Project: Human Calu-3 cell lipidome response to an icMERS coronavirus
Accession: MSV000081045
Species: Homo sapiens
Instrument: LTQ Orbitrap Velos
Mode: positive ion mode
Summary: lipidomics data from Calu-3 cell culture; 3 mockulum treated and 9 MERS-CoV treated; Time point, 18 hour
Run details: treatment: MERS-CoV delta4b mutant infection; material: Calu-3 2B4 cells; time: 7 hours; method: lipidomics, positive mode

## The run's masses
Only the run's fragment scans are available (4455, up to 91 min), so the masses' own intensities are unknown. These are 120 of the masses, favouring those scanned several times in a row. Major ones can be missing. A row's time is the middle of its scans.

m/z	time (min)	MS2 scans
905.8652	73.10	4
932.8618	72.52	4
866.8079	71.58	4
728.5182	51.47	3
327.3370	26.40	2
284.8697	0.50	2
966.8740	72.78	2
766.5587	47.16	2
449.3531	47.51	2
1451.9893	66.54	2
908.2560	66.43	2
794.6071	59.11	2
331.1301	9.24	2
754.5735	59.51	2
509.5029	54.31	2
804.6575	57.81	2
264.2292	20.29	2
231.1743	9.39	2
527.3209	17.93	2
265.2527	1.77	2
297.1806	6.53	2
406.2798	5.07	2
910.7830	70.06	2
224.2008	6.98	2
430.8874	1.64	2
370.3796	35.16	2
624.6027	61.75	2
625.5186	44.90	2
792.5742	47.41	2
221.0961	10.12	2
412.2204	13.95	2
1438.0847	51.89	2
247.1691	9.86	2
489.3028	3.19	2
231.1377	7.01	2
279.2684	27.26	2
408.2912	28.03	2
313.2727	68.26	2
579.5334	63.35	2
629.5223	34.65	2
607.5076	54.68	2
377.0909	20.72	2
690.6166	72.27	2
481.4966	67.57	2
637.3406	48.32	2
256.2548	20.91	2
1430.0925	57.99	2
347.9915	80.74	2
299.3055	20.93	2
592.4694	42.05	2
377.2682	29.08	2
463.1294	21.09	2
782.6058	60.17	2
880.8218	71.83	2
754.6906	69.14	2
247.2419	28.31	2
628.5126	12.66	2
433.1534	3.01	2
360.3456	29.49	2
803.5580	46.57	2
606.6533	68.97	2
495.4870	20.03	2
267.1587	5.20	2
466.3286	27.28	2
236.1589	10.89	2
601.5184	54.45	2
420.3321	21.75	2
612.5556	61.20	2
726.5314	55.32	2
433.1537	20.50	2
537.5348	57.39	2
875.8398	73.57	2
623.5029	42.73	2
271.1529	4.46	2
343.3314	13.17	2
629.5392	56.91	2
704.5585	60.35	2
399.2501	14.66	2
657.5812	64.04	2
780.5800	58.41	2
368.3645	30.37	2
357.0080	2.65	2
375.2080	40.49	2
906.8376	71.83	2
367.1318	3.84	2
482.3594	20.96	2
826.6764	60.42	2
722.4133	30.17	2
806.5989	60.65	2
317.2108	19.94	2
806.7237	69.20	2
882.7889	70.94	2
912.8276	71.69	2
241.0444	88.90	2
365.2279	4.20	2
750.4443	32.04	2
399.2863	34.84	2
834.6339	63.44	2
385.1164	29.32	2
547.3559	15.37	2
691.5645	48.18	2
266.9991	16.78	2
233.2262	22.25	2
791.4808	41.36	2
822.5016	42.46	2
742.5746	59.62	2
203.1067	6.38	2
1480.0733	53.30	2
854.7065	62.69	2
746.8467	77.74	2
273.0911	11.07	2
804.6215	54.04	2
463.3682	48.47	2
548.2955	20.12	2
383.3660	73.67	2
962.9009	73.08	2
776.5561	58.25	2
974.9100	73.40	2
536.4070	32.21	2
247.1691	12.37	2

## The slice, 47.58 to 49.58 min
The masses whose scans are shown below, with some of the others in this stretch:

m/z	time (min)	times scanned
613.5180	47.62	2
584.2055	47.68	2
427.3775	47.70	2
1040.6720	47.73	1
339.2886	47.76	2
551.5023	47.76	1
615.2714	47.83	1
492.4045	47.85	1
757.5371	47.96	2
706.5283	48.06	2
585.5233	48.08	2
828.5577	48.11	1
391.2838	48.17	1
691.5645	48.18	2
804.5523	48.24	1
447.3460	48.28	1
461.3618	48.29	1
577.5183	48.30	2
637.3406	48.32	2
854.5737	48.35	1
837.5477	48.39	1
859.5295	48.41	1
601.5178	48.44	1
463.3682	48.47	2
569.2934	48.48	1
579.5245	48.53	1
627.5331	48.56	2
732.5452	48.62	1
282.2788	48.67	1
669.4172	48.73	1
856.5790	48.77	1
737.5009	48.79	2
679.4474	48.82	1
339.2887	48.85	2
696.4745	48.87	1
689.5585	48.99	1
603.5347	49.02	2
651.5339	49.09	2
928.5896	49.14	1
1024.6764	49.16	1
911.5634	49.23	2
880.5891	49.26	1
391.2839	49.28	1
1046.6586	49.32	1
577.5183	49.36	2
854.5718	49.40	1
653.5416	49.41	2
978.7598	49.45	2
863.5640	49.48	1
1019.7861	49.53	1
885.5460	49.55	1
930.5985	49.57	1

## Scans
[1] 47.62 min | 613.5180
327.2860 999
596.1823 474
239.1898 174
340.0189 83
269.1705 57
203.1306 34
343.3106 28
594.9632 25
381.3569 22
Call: Tentative composition C40H69O4+. A better scan would help confirm this. Much of the strong signal is not assigned to this ion.

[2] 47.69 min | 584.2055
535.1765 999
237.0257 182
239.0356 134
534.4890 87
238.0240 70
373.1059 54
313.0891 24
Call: Tentative formulas, best first: C29H34N3O8S+ 0.12.

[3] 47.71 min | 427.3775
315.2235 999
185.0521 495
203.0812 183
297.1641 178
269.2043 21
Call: Composition C26H51O4+; not identified further. A better scan would help confirm this. Much of the strong signal is not assigned to this ion.

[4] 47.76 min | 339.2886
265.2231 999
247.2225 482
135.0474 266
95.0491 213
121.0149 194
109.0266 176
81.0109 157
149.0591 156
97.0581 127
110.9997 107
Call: Composition C21H39O3+; not identified further. A better scan would help confirm this. Much of the strong signal is not assigned to this ion.

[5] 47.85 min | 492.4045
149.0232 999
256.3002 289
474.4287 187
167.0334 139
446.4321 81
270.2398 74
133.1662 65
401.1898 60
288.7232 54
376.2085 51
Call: Tentative composition C30H54NO4+. A better scan would help confirm this.
Peak formulas, by exact mass:
  m/z 149.0232 C8H5O3+
  m/z 167.0334 C8H7O4+
  m/z 256.3002 C17H38N+

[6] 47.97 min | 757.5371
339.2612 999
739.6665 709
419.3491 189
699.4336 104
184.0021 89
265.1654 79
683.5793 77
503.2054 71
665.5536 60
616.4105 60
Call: Tentative composition C42H78O9P+. A better scan would help confirm this. Much of the strong signal is not assigned to this ion.

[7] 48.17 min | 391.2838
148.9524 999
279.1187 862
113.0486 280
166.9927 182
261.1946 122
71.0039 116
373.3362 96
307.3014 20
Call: Tentative composition C24H39O4+. A better scan would help confirm this. Much of the strong signal is not assigned to this ion.

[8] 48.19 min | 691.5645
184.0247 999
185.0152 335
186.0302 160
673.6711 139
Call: Reads as inorganic or metal-containing ion. A better scan would help confirm this.

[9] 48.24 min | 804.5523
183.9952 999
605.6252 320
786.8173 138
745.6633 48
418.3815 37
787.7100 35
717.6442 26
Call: Likely the lipid PC 38:7 (C46H78NO8P, [M+H]+).

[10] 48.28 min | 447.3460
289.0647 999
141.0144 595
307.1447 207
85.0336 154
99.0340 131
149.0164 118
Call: Tentative composition C28H47O4+. A better scan would help confirm this. Much of the strong signal is not assigned to this ion.

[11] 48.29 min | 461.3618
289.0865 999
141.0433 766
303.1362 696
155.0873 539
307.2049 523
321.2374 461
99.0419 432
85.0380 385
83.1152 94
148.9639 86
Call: Composition C29H49O4+; not identified further. A better scan would help confirm this. Much of the strong signal is not assigned to this ion.

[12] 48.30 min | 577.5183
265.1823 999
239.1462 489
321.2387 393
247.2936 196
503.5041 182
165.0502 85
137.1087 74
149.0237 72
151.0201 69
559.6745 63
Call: Composition C37H69O4+; not identified further. A better scan would help confirm this.

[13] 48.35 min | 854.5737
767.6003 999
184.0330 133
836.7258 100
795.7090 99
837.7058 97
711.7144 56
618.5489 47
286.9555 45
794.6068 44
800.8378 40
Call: Tentative composition C43H85NO13P+. A better scan would help confirm this. Much of the strong signal is not assigned to this ion.

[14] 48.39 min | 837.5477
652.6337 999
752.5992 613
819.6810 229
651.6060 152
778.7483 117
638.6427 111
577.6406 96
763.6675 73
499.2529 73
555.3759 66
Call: Tentative composition C43H82O13P+. This ion alone may not settle the call. Much of the strong signal is not assigned to this ion.

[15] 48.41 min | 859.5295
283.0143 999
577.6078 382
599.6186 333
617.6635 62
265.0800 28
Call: Tentative composition C43H81NaO13P+.

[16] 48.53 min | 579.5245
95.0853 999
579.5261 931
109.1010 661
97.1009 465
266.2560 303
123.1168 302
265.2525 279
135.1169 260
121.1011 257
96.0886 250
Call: By mass alone: 135.1169 C10H15+, 123.1168 C9H15+, 121.1011 C9H13+, 109.1010 C8H13+, 97.1009 C7H13+, 95.0853 C7H11+. Tentative formulas, best first: C39H67N2O+ 0.10.

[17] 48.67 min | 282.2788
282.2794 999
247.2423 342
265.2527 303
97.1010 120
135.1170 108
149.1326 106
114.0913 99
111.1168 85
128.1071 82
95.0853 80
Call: Tentatively the lipid FA 18:1 amide (C18H35NO, [M+H]+).
Peak formulas, by exact mass:
  m/z 95.0853 C7H11+
  m/z 97.1010 C7H13+
  m/z 111.1168 C8H15+
  m/z 114.0913 C6H12NO+
  m/z 128.1071 C7H14NO+
  m/z 135.1170 C10H15+
  m/z 149.1326 C11H17+
  m/z 247.2423 C18H31+ loss of H2O + NH3
  m/z 265.2527 C18H33O+ loss of NH3
  m/z 282.2794 precursor

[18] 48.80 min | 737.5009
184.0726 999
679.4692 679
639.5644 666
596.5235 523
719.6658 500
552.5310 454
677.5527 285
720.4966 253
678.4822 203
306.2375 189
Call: Tentative composition C44H70N2O5P+. This ion alone may not settle the call.

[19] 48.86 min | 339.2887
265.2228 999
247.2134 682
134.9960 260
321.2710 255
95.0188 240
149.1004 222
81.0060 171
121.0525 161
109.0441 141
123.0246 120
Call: Composition C21H39O3+; not identified further. A better scan would help confirm this. Much of the strong signal is not assigned to this ion.

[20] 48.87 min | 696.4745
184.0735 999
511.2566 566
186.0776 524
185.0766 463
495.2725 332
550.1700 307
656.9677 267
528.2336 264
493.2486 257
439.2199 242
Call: Tentative composition C42H67NO5P+. A better scan would help confirm this. Much of the strong signal is not assigned to this ion.

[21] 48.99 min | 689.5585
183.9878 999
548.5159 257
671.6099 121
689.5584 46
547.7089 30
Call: Tentative composition C38H78N2O6P+.

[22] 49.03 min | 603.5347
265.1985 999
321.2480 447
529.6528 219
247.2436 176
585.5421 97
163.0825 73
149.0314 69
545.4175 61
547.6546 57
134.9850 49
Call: Tentative composition C39H71O4+.

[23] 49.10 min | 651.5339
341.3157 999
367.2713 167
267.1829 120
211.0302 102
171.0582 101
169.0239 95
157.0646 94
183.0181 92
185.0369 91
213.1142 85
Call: Composition C43H71O4+; not identified further. A better scan would help confirm this. Much of the strong signal is not assigned to this ion.

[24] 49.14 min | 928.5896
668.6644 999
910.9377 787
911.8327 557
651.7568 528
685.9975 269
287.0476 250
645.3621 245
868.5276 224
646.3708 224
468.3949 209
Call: Tentative composition C49H87NO13P+.

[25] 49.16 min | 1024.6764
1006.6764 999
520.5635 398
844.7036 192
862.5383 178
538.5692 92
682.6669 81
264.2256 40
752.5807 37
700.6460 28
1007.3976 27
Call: Tentative composition C52H98NO18+.

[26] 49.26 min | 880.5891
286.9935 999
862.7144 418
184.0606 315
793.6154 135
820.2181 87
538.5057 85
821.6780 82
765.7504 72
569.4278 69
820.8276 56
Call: Tentative composition C45H87NO13P+.

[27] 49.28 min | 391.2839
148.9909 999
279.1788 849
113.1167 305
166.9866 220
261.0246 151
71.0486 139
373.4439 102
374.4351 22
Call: Tentative composition C24H39O4+. A better scan would help confirm this. Much of the strong signal is not assigned to this ion.

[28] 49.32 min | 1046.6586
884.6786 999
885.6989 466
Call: Tentative composition C52H97NNaO18+. Likely class: Sphingolipids. This ion alone may not settle the call.

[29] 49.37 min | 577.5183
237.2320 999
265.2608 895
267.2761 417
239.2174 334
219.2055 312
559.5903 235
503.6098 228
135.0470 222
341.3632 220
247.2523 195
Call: Composition C37H69O4+; not identified further. A better scan would help confirm this.

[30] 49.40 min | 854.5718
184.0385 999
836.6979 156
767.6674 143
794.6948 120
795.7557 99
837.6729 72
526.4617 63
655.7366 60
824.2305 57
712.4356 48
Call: Tentative composition C43H85NO13P+. A better scan would help confirm this.
Peak formulas, by exact mass:
  m/z 184.0385 C11H6NO2+

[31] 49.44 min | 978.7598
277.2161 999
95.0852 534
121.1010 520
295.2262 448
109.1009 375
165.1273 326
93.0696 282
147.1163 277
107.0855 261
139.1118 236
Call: C57H104NO11+; most likely C57H100O11 as [M+NH4]+. No structure assigned. Likely class: Glycerolipids.
Peak formulas, by exact mass:
  m/z 93.0696 C7H9+
  m/z 95.0852 C7H11+
  m/z 107.0855 C8H11+
  m/z 109.1009 C8H13+
  m/z 121.1010 C9H13+
  m/z 139.1118 C9H15O+
  m/z 147.1163 C11H15+
  m/z 165.1273 C11H17O+
  m/z 277.2161 C18H29O2+
  m/z 295.2262 C18H31O3+

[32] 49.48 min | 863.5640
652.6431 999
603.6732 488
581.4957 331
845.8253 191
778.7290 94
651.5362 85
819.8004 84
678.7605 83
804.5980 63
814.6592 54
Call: Tentative composition C45H84O13P+. A better scan would help confirm this. Much of the strong signal is not assigned to this ion.

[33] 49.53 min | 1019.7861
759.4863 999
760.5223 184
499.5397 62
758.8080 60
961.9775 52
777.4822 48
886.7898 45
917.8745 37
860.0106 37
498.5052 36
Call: Tentative composition C59H107N2O11+. This ion alone may not settle the call. Much of the strong signal is not assigned to this ion.

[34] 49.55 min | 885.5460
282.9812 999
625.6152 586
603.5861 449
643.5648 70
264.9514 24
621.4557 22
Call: C45H83NaO13P+; most likely C45H83O13P as [M+Na]+. No structure assigned. Likely class: Glycerophospholipids. A better scan would help confirm this.
Peak formulas, by exact mass:
  m/z 282.9812 C5H9NaO10P+
  m/z 625.6152 C40H81O4+

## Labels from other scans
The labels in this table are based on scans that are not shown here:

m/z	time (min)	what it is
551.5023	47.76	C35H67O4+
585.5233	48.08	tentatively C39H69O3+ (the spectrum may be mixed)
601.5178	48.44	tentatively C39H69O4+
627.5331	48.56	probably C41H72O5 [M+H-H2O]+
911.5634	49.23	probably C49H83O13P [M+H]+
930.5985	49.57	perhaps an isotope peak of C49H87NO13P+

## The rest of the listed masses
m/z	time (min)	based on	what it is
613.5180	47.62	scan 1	tentatively C40H69O4+ (the spectrum may be mixed)
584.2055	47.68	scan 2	not assigned
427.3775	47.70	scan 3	probably C26H51O4+ (the spectrum may be mixed)
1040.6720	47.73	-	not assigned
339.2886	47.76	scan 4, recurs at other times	probably C21H39O3+ (the spectrum may be mixed) (perhaps background, or a peak's tail)
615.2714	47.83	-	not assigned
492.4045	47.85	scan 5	tentatively C30H54NO4+
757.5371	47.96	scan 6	tentatively C42H78O9P+ (the spectrum may be mixed)
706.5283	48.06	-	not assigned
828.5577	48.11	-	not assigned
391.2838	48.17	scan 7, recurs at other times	tentatively C24H39O4+ (the spectrum may be mixed) (perhaps background, or a peak's tail)
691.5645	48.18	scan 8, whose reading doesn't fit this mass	not assigned
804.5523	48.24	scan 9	likely PC 38:7, C46H78NO8P [M+H]+
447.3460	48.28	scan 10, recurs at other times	tentatively C28H47O4+ (the spectrum may be mixed) (perhaps background, or a peak's tail)
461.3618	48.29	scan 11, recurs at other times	probably C29H49O4+ (the spectrum may be mixed) (perhaps background, or a peak's tail)
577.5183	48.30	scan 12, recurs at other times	probably C37H69O4+ (perhaps background, or a peak's tail)
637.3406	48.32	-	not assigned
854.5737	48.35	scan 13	tentatively C43H85NO13P+ (the spectrum may be mixed)
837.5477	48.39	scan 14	tentatively C43H82O13P+ (the spectrum may be mixed)
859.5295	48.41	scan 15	tentatively C43H81NaO13P+
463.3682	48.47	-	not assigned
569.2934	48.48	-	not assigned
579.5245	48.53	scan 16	not assigned
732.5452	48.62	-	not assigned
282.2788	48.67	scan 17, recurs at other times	tentatively FA 18:1 amide, C18H35NO [M+H]+, usually a lab contaminant (perhaps background, or a peak's tail)
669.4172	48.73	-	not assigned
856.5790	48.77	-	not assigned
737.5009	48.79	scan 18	tentatively C44H70N2O5P+
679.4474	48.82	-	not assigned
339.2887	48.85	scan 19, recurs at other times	probably C21H39O3+ (the spectrum may be mixed) (perhaps background, or a peak's tail)
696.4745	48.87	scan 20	tentatively C42H67NO5P+ (the spectrum may be mixed)
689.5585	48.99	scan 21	tentatively C38H78N2O6P+
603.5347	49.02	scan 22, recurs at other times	tentatively C39H71O4+ (perhaps background, or a peak's tail)
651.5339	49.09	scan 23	probably C43H71O4+ (the spectrum may be mixed)
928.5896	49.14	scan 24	tentatively C49H87NO13P+
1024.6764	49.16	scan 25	tentatively C52H98NO18+
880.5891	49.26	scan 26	tentatively C45H87NO13P+
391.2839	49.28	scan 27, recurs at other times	tentatively C24H39O4+ (the spectrum may be mixed) (perhaps background, or a peak's tail)
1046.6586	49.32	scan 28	tentatively C52H97NNaO18+
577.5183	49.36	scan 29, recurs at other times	probably C37H69O4+ (perhaps background, or a peak's tail)
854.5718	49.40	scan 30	tentatively C43H85NO13P+
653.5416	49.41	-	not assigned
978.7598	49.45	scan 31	probably C57H100O11 [M+NH4]+
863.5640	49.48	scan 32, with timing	probably [M+H]+ of the molecule that gives 885.5460 (C45H83O13P)
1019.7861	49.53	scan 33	tentatively C59H107N2O11+ (the spectrum may be mixed)
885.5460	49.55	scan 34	probably C45H83O13P [M+Na]+

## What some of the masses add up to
- At 49.55 min, 2 masses probably come from one molecule, C45H83O13P: 885.5460 [M+Na]+ and 863.5640 [M+H]+.